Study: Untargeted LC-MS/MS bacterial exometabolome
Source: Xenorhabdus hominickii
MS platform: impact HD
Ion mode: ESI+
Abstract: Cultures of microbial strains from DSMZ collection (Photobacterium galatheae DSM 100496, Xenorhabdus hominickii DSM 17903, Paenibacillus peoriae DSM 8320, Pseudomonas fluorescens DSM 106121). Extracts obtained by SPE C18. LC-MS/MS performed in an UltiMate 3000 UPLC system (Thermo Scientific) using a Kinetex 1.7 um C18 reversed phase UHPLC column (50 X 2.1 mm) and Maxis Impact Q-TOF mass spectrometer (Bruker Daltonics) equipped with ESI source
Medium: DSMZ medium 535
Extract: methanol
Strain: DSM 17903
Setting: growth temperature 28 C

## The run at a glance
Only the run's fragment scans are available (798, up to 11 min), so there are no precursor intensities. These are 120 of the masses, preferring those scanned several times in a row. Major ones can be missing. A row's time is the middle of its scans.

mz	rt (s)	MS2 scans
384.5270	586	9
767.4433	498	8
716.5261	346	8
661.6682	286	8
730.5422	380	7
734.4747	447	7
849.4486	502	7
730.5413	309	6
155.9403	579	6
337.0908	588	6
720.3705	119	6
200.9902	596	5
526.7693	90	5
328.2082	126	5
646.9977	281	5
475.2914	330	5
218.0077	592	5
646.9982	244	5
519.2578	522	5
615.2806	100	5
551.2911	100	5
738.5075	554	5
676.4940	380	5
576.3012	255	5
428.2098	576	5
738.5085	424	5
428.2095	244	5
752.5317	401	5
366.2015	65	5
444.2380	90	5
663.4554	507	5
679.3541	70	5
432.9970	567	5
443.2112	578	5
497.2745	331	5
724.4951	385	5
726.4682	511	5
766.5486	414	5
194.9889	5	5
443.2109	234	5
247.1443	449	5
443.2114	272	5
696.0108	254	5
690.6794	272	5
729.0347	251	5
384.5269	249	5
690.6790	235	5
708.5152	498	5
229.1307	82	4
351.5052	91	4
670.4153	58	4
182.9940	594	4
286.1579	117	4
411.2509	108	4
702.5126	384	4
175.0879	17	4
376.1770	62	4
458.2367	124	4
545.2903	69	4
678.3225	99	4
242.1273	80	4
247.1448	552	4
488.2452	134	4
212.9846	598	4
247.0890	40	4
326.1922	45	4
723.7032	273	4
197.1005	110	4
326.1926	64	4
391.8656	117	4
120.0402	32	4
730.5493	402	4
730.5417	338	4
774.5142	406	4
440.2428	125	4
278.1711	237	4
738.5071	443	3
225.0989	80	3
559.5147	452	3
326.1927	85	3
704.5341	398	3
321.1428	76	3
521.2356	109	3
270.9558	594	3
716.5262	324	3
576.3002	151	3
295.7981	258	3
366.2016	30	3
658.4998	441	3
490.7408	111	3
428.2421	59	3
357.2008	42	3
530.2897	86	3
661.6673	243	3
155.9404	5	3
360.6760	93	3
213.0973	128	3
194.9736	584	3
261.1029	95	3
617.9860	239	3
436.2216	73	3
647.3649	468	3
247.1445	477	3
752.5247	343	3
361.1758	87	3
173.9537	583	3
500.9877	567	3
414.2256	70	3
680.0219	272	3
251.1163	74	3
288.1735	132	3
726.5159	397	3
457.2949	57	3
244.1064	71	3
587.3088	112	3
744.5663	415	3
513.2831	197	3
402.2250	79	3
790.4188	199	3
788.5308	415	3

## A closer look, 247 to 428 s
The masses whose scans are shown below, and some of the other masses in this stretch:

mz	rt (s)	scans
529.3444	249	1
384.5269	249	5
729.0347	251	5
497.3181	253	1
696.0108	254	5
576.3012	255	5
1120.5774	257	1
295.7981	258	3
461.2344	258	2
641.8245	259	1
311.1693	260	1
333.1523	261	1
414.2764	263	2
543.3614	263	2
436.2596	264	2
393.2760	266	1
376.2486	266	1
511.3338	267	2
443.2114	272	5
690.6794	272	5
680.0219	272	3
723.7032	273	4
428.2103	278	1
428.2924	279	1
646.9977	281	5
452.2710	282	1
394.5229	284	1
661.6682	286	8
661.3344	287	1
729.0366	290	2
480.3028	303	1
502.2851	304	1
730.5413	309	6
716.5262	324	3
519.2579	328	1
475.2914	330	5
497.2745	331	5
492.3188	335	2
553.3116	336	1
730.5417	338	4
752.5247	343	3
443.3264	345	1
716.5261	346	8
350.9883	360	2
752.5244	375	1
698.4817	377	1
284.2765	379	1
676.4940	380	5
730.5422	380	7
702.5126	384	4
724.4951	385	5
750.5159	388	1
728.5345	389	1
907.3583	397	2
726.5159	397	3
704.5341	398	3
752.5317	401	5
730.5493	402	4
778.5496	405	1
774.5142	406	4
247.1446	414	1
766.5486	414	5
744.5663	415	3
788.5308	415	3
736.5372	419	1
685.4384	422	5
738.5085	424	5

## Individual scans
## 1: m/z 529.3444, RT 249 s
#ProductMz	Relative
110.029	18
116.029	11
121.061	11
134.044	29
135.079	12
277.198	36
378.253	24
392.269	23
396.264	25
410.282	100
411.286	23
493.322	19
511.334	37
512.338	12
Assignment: Neutral losses: H2O to 511.334, 2 H2O to 493.322.

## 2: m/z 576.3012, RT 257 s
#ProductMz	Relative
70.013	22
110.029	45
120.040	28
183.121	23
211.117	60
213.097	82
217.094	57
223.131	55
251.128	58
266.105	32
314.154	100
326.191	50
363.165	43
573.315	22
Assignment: Formula candidates: C31H46NO7S+ 0.22.

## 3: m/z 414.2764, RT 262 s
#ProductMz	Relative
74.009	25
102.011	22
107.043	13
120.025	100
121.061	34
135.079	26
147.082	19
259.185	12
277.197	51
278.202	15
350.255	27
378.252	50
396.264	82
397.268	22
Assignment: Neutral losses: H2O to 396.264, 2 H2O to 378.252.

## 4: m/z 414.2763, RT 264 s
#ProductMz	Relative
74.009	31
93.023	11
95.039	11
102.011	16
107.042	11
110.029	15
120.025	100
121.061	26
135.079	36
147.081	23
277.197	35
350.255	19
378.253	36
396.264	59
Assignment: Neutral losses: H2O to 396.264, 2 H2O to 378.253.

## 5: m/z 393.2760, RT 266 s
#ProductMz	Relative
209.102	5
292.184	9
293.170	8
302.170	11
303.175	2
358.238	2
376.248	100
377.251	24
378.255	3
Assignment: Neutral losses: NH3 to 376.248. Formula candidates: C22H37N2O4+ 0.76.

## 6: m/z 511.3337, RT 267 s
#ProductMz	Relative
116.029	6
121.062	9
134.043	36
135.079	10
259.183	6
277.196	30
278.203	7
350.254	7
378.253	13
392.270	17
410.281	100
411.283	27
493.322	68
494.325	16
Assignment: Neutral losses: H2O to 493.322. Formula candidates: C26H47N4O4S+ 0.26.

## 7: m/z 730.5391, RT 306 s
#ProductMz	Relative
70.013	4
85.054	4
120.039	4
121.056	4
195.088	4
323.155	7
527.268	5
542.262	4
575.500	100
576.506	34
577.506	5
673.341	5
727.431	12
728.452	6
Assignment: Best ion formula, uncertain: C40H77NO8P+. Confidence 0.80. Likely class: Glycerophospholipids.

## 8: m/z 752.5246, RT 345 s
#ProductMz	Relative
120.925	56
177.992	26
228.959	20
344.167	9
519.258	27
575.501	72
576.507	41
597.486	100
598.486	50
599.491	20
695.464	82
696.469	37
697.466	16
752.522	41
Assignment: Best ion formula, uncertain: C40H76NNaO8P+.
Fragment ions: m/z 598.486 C38H64NO4+; m/z 695.464 C37H69NaO8P+ loss of C3H7N; m/z 752.522 C40H76NNaO8P+ (precursor)

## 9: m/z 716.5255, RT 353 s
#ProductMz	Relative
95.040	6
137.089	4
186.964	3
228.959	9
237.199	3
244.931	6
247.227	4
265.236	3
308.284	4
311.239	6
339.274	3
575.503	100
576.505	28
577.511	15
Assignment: phosphatidylethanolamine; PE 34:2; C39H74NO8P; [M+H]+.
Fragment ions: m/z 247.227 C14H31O3+; m/z 311.239 C22H31O+; m/z 575.503 C37H67O4+

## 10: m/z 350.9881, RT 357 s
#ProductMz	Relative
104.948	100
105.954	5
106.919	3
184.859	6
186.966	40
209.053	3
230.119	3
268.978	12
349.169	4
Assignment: Reads as inorganic or metal-containing ion. Confidence 0.80.

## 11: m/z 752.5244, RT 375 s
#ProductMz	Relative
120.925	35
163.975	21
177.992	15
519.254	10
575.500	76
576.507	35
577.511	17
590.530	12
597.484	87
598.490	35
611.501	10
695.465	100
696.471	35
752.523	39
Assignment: Best ion formula, uncertain: C40H76NNaO8P+.
Fragment ions: m/z 163.975 C3H3NO5P+; m/z 598.490 C33H70NNaO4P+; m/z 611.501 C38H68NaO4+; m/z 695.465 C37H69NaO8P+ loss of C3H7N; m/z 752.523 C40H76NNaO8P+ (precursor)

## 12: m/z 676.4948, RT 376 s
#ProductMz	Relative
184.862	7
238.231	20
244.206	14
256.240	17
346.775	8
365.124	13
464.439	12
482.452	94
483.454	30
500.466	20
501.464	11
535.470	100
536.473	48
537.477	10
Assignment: Fragments are those of a phosphatidylethanolamine. Mass fits PE 31:1, C36H70NO8P, as [M+H]+.
Fragment ions: m/z 244.206 C17H26N+; m/z 500.466 C30H62NO4+; m/z 501.464 C34H61O2+; m/z 535.470 C34H63O4+

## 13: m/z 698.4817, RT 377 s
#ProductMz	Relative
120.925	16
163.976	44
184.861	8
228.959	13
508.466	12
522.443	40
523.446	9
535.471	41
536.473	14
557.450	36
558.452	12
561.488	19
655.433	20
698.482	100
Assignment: Neutral losses: C6H8O6 to 522.443.

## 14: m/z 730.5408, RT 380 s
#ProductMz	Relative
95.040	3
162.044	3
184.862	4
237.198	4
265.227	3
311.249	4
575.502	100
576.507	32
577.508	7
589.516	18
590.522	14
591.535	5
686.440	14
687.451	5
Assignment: Composition C40H77NO8P+; not identified further. Confidence 0.97. Likely class: Glycerophospholipids.
Fragment ions: m/z 575.502 C37H67O4+; m/z 589.516 C38H69O4+; m/z 591.535 C38H71O4+

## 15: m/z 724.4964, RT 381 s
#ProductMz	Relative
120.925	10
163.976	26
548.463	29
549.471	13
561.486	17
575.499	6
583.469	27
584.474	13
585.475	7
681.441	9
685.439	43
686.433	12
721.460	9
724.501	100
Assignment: PE 35:5, C40H70NO8P, [M+H]+; phosphatidylethanolamine by its class-specific fragments.
Fragment ions: m/z 561.486 C36H65O4+

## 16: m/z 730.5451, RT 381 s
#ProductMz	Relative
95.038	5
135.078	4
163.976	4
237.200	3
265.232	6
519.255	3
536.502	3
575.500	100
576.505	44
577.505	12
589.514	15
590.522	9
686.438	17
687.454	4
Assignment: Composition C40H77NO8P+; not identified further. Confidence 0.97. Likely class: Glycerophospholipids.

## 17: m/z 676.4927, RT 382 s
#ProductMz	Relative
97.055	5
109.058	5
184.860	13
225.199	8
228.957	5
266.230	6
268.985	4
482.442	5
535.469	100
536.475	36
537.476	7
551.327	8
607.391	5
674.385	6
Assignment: Fragments are those of a phosphatidylethanolamine. Mass fits PE 31:1, C36H70NO8P, as [M+H]+.
Fragment ions: m/z 535.469 C34H63O4+

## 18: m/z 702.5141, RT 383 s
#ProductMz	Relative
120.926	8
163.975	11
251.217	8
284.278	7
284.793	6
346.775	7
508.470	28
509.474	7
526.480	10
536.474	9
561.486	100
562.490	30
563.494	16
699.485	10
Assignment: Best ion formula, uncertain: C38H73NO8P+.
Fragment ions: m/z 163.975 C3H3NO5P+; m/z 508.470 C32H62NO3+; m/z 526.480 C32H64NO4+; m/z 561.486 C36H65O4+

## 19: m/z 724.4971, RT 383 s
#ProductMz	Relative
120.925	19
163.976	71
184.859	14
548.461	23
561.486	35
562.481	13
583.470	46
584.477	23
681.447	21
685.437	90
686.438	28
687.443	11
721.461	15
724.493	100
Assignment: Best ion formula, uncertain: C38H72NNaO8P+. A better scan would help confirm this.

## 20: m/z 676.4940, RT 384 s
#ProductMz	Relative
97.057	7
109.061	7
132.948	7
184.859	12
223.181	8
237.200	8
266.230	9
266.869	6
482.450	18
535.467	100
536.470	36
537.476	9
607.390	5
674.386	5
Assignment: [M+H]+ of PE 31:1, C36H70NO8P (rule-based lipid annotation). Only the total of carbons and double bonds is known.

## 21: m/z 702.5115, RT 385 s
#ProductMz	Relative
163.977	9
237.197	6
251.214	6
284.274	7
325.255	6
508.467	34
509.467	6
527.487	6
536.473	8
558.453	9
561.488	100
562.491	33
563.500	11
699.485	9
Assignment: [M+H]+ of PE 33:2, C38H72NO8P (rule-based lipid annotation).
Fragment ions: m/z 325.255 C23H33O+; m/z 527.487 C36H63O2+; m/z 558.453 C35H60NO4+; m/z 561.488 C36H65O4+

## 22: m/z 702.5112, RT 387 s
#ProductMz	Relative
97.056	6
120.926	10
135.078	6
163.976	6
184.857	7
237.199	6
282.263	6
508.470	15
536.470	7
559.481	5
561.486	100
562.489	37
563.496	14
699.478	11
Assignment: Lipid: PE 33:2 (C38H72NO8P, [M+H]+). Sum composition; the individual chains are not resolved.
Fragment ions: m/z 163.976 C3H3NO5P+; m/z 508.470 C32H62NO3+; m/z 536.470 C33H62NO4+; m/z 561.486 C36H65O4+

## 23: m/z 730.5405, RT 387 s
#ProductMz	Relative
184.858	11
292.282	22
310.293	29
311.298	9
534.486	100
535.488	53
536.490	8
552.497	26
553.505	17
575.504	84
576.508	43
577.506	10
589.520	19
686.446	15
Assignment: Ion C40H77NO8P+, likely [M+H]+ of C40H76NO8P; structure open. Confidence 0.97. Likely class: Glycerophospholipids.
Fragment ions: m/z 534.486 C34H64NO3+; m/z 552.497 C34H66NO4+; m/z 575.504 C37H67O4+; m/z 576.508 C33H71NO4P+; m/z 589.520 C38H69O4+

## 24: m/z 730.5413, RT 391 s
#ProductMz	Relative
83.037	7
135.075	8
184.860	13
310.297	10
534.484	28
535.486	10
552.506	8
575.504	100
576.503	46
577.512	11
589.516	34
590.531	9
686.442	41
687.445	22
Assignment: PE 35:2, C40H76NO8P, [M+H]+; phosphatidylethanolamine by its class-specific fragments. Sum composition; the individual chains are not resolved.
Fragment ions: m/z 575.504 C37H67O4+; m/z 589.516 C38H69O4+

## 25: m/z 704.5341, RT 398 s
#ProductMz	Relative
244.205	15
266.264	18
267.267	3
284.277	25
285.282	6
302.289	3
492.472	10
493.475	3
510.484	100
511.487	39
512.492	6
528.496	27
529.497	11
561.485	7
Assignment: Tentatively Alpha-Galactouronosylceramide II, CCCCCCCCCCCCCCCC(O)C(COC1OC(C(=O)O)C(O)C(O)C1O)NC(=O)C(O)CCCCCCCCCCCC or a related isomer (C38H73NO10, [M+H]+). Confidence 0.51. Likely class: Sphingolipids.
Ranked candidates for C38H73NO10 [M+H]+: 0.34 Alpha-Galactouronosylceramide II, CCCCCCCCCCCCCCCC(O)C(COC1OC(C(=O)O)C(O)C(O)C1O)NC(=O)C(O)CCCCCCCCCCCC; 0.05 CCCCCCCCCCCCCCC(O)C(O)C(COC1OC(C(=O)O)C(O)C(O)C1O)NC(=O)CCCCCCCCCCCCC (in silico); 0.61 none of these
Fragment ions: m/z 244.205 C17H26N+; m/z 510.484 C32H64NO3+; m/z 528.496 C32H66NO4+; m/z 561.485 C36H65O4+

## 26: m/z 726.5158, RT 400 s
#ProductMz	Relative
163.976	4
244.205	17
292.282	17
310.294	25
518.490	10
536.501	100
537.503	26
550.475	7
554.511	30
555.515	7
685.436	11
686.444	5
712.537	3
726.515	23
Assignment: Comes out with scan 25, and together they fit one molecule, C38H73NO10, as [M+H]+ there and [M+Na]+ here. That would make the ion C38H73NNaO10+.
Ranked candidates for C38H73NO10 [M+Na]+: 0.24 Alpha-Galactouronosylceramide II, CCCCCCCCCCCCCCCC(O)C(COC1OC(C(=O)O)C(O)C(O)C1O)NC(=O)C(O)CCCCCCCCCCCC; 0.05 CCCCCCCCCCCCCCC(O)C(O)C(COC1OC(C(=O)O)C(O)C(O)C1O)NC(=O)CCCCCCCCCCCCC (in silico); 0.71 none of these
Fragment ions: m/z 554.511 C34H68NO4+; m/z 726.515 C38H73NNaO10+ (precursor)

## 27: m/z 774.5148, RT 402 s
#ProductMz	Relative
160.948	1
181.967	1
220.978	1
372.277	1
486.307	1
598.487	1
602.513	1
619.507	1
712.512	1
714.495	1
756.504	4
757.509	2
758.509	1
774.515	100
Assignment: Neutral losses: H2O to 756.504, C2H4O2 to 714.495.

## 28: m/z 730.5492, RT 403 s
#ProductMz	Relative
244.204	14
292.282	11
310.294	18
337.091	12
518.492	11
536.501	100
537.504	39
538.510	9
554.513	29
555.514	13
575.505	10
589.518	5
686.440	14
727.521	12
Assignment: Ion C40H76NO10+, likely [M+H]+ of C40H75NO10; structure open. Confidence 0.82.
Fragment ions: m/z 244.204 C17H26N+; m/z 518.492 C34H64NO2+; m/z 536.501 C34H66NO3+; m/z 554.513 C34H68NO4+; m/z 575.505 C37H67O4+; m/z 589.518 C38H69O4+

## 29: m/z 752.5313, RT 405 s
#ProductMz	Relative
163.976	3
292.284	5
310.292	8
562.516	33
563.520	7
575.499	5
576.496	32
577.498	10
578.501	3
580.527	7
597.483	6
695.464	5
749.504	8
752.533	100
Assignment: Comes out with scan 28, and the two masses fit one molecule, C40H75NO10, as [M+H]+ there and [M+Na]+ here. That would make the ion C40H75NNaO10+.
Fragment ions: m/z 576.496 C34H67NNaO4+; m/z 695.464 C37H68NaO10+ loss of C3H7N; m/z 752.533 C40H75NNaO10+ (precursor)

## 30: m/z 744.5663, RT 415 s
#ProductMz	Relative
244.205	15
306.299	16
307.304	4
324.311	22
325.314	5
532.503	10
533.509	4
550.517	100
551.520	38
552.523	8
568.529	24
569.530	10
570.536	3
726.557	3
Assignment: Best ion formula, uncertain: C41H78NO10+. Confidence 0.58.
Fragment ions: m/z 244.205 C17H26N+; m/z 550.517 C35H68NO3+; m/z 568.529 C35H70NO4+

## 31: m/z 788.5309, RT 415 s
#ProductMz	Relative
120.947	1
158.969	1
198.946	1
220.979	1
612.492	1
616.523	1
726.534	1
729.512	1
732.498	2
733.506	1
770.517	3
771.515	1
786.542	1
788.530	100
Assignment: Neutral losses: H2O to 770.517, C6H8O6 to 612.492.

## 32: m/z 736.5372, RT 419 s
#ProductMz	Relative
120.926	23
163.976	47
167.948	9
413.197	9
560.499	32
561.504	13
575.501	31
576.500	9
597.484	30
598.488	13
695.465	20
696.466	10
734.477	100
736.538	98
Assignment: Best ion formula, uncertain: C40H75NNaO9+. Another ion of the same compound would help confirm this.

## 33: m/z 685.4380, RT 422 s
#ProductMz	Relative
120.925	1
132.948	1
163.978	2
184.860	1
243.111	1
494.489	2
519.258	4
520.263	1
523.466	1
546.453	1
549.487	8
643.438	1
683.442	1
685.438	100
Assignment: Best ion formula, uncertain: C42H63NaO4P+. Another ion of the same compound would help confirm this.

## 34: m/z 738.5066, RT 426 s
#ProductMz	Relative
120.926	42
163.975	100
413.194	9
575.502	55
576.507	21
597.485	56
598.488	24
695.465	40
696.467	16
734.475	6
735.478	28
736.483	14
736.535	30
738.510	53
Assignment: A weak lead: PE 36:5, C41H72NO8P, [M+H]+. Confidence 0.57.
Fragment ions: m/z 163.975 C3H3NO5P+; m/z 575.502 C37H67O4+; m/z 695.465 C39H68O8P+ loss of C2H5N; m/z 738.510 C41H73NO8P+ (precursor)

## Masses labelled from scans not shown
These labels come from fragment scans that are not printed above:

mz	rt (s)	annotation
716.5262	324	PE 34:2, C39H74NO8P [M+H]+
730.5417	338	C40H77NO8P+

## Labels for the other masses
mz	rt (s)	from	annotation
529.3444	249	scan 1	unlabelled
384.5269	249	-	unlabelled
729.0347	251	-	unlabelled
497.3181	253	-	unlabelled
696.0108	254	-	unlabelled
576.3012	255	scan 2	unlabelled
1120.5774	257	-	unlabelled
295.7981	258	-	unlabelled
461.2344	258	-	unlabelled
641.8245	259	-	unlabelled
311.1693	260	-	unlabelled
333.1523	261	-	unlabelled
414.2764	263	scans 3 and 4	unlabelled
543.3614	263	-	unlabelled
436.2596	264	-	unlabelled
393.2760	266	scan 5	unlabelled
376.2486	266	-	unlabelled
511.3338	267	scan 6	unlabelled
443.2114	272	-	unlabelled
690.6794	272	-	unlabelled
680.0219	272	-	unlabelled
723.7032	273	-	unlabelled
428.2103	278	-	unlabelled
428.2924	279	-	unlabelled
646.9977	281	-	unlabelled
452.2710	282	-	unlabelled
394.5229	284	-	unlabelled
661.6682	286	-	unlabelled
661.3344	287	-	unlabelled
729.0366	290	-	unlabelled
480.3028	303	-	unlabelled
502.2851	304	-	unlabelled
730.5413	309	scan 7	tentatively C40H77NO8P+
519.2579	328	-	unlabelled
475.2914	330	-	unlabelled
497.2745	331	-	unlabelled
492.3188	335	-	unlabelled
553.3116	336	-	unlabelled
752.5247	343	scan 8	tentatively C40H76NNaO8P+
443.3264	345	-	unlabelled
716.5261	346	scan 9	PE 34:2, C39H74NO8P [M+H]+
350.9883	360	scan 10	probably an inorganic or metal-containing ion
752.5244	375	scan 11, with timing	probably [M+Na]+ of the molecule that gives 730.5422 (PE 35:2)
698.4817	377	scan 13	unlabelled
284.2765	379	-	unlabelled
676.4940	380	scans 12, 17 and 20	PE 31:1, C36H70NO8P [M+H]+
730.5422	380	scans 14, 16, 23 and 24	PE 35:2, C40H76NO8P [M+H]+
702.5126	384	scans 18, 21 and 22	PE 33:2, C38H72NO8P [M+H]+
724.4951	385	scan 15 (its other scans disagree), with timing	PE 35:5, C40H70NO8P [M+H]+, though it may just be [M+Na]+ of the molecule that gives 702.5126 (PE 33:2)
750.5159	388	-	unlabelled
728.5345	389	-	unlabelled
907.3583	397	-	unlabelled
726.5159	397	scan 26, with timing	probably [M+Na]+ of the molecule that gives 704.5341 (tentatively Alpha-Galactouronosylceramide II or an isomer)
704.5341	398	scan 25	tentatively Alpha-Galactouronosylceramide II or an isomer, C38H73NO10 [M+H]+
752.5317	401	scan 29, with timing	probably [M+Na]+ of the molecule that gives 730.5493 (C40H75NO10)
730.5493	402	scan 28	probably C40H75NO10 [M+H]+
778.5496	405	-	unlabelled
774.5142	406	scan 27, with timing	probably [M+2Na-H]+ of the molecule that gives 730.5493 (C40H75NO10)
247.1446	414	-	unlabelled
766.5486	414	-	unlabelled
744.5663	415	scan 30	tentatively C41H78NO10+
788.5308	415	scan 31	unlabelled
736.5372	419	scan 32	tentatively C40H75NNaO9+
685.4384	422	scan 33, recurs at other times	tentatively C42H63NaO4P+ (perhaps background, or a peak's tail)
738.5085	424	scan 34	tentatively PE 36:5, C41H72NO8P [M+H]+

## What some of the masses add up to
- At 380 s, 2 masses probably come from one molecule, PE 35:2 (C40H76NO8P): 730.5422 [M+H]+ and 752.5244 [M+Na]+.
- At 398 s, 2 masses probably come from one molecule, tentatively Alpha-Galactouronosylceramide II or an isomer (C38H73NO10): 704.5341 [M+H]+ and 726.5159 [M+Na]+.
- At 402 s, 3 masses probably come from one molecule, C40H75NO10: 730.5493 [M+H]+, 752.5317 [M+Na]+ and 774.5142 [M+2Na-H]+.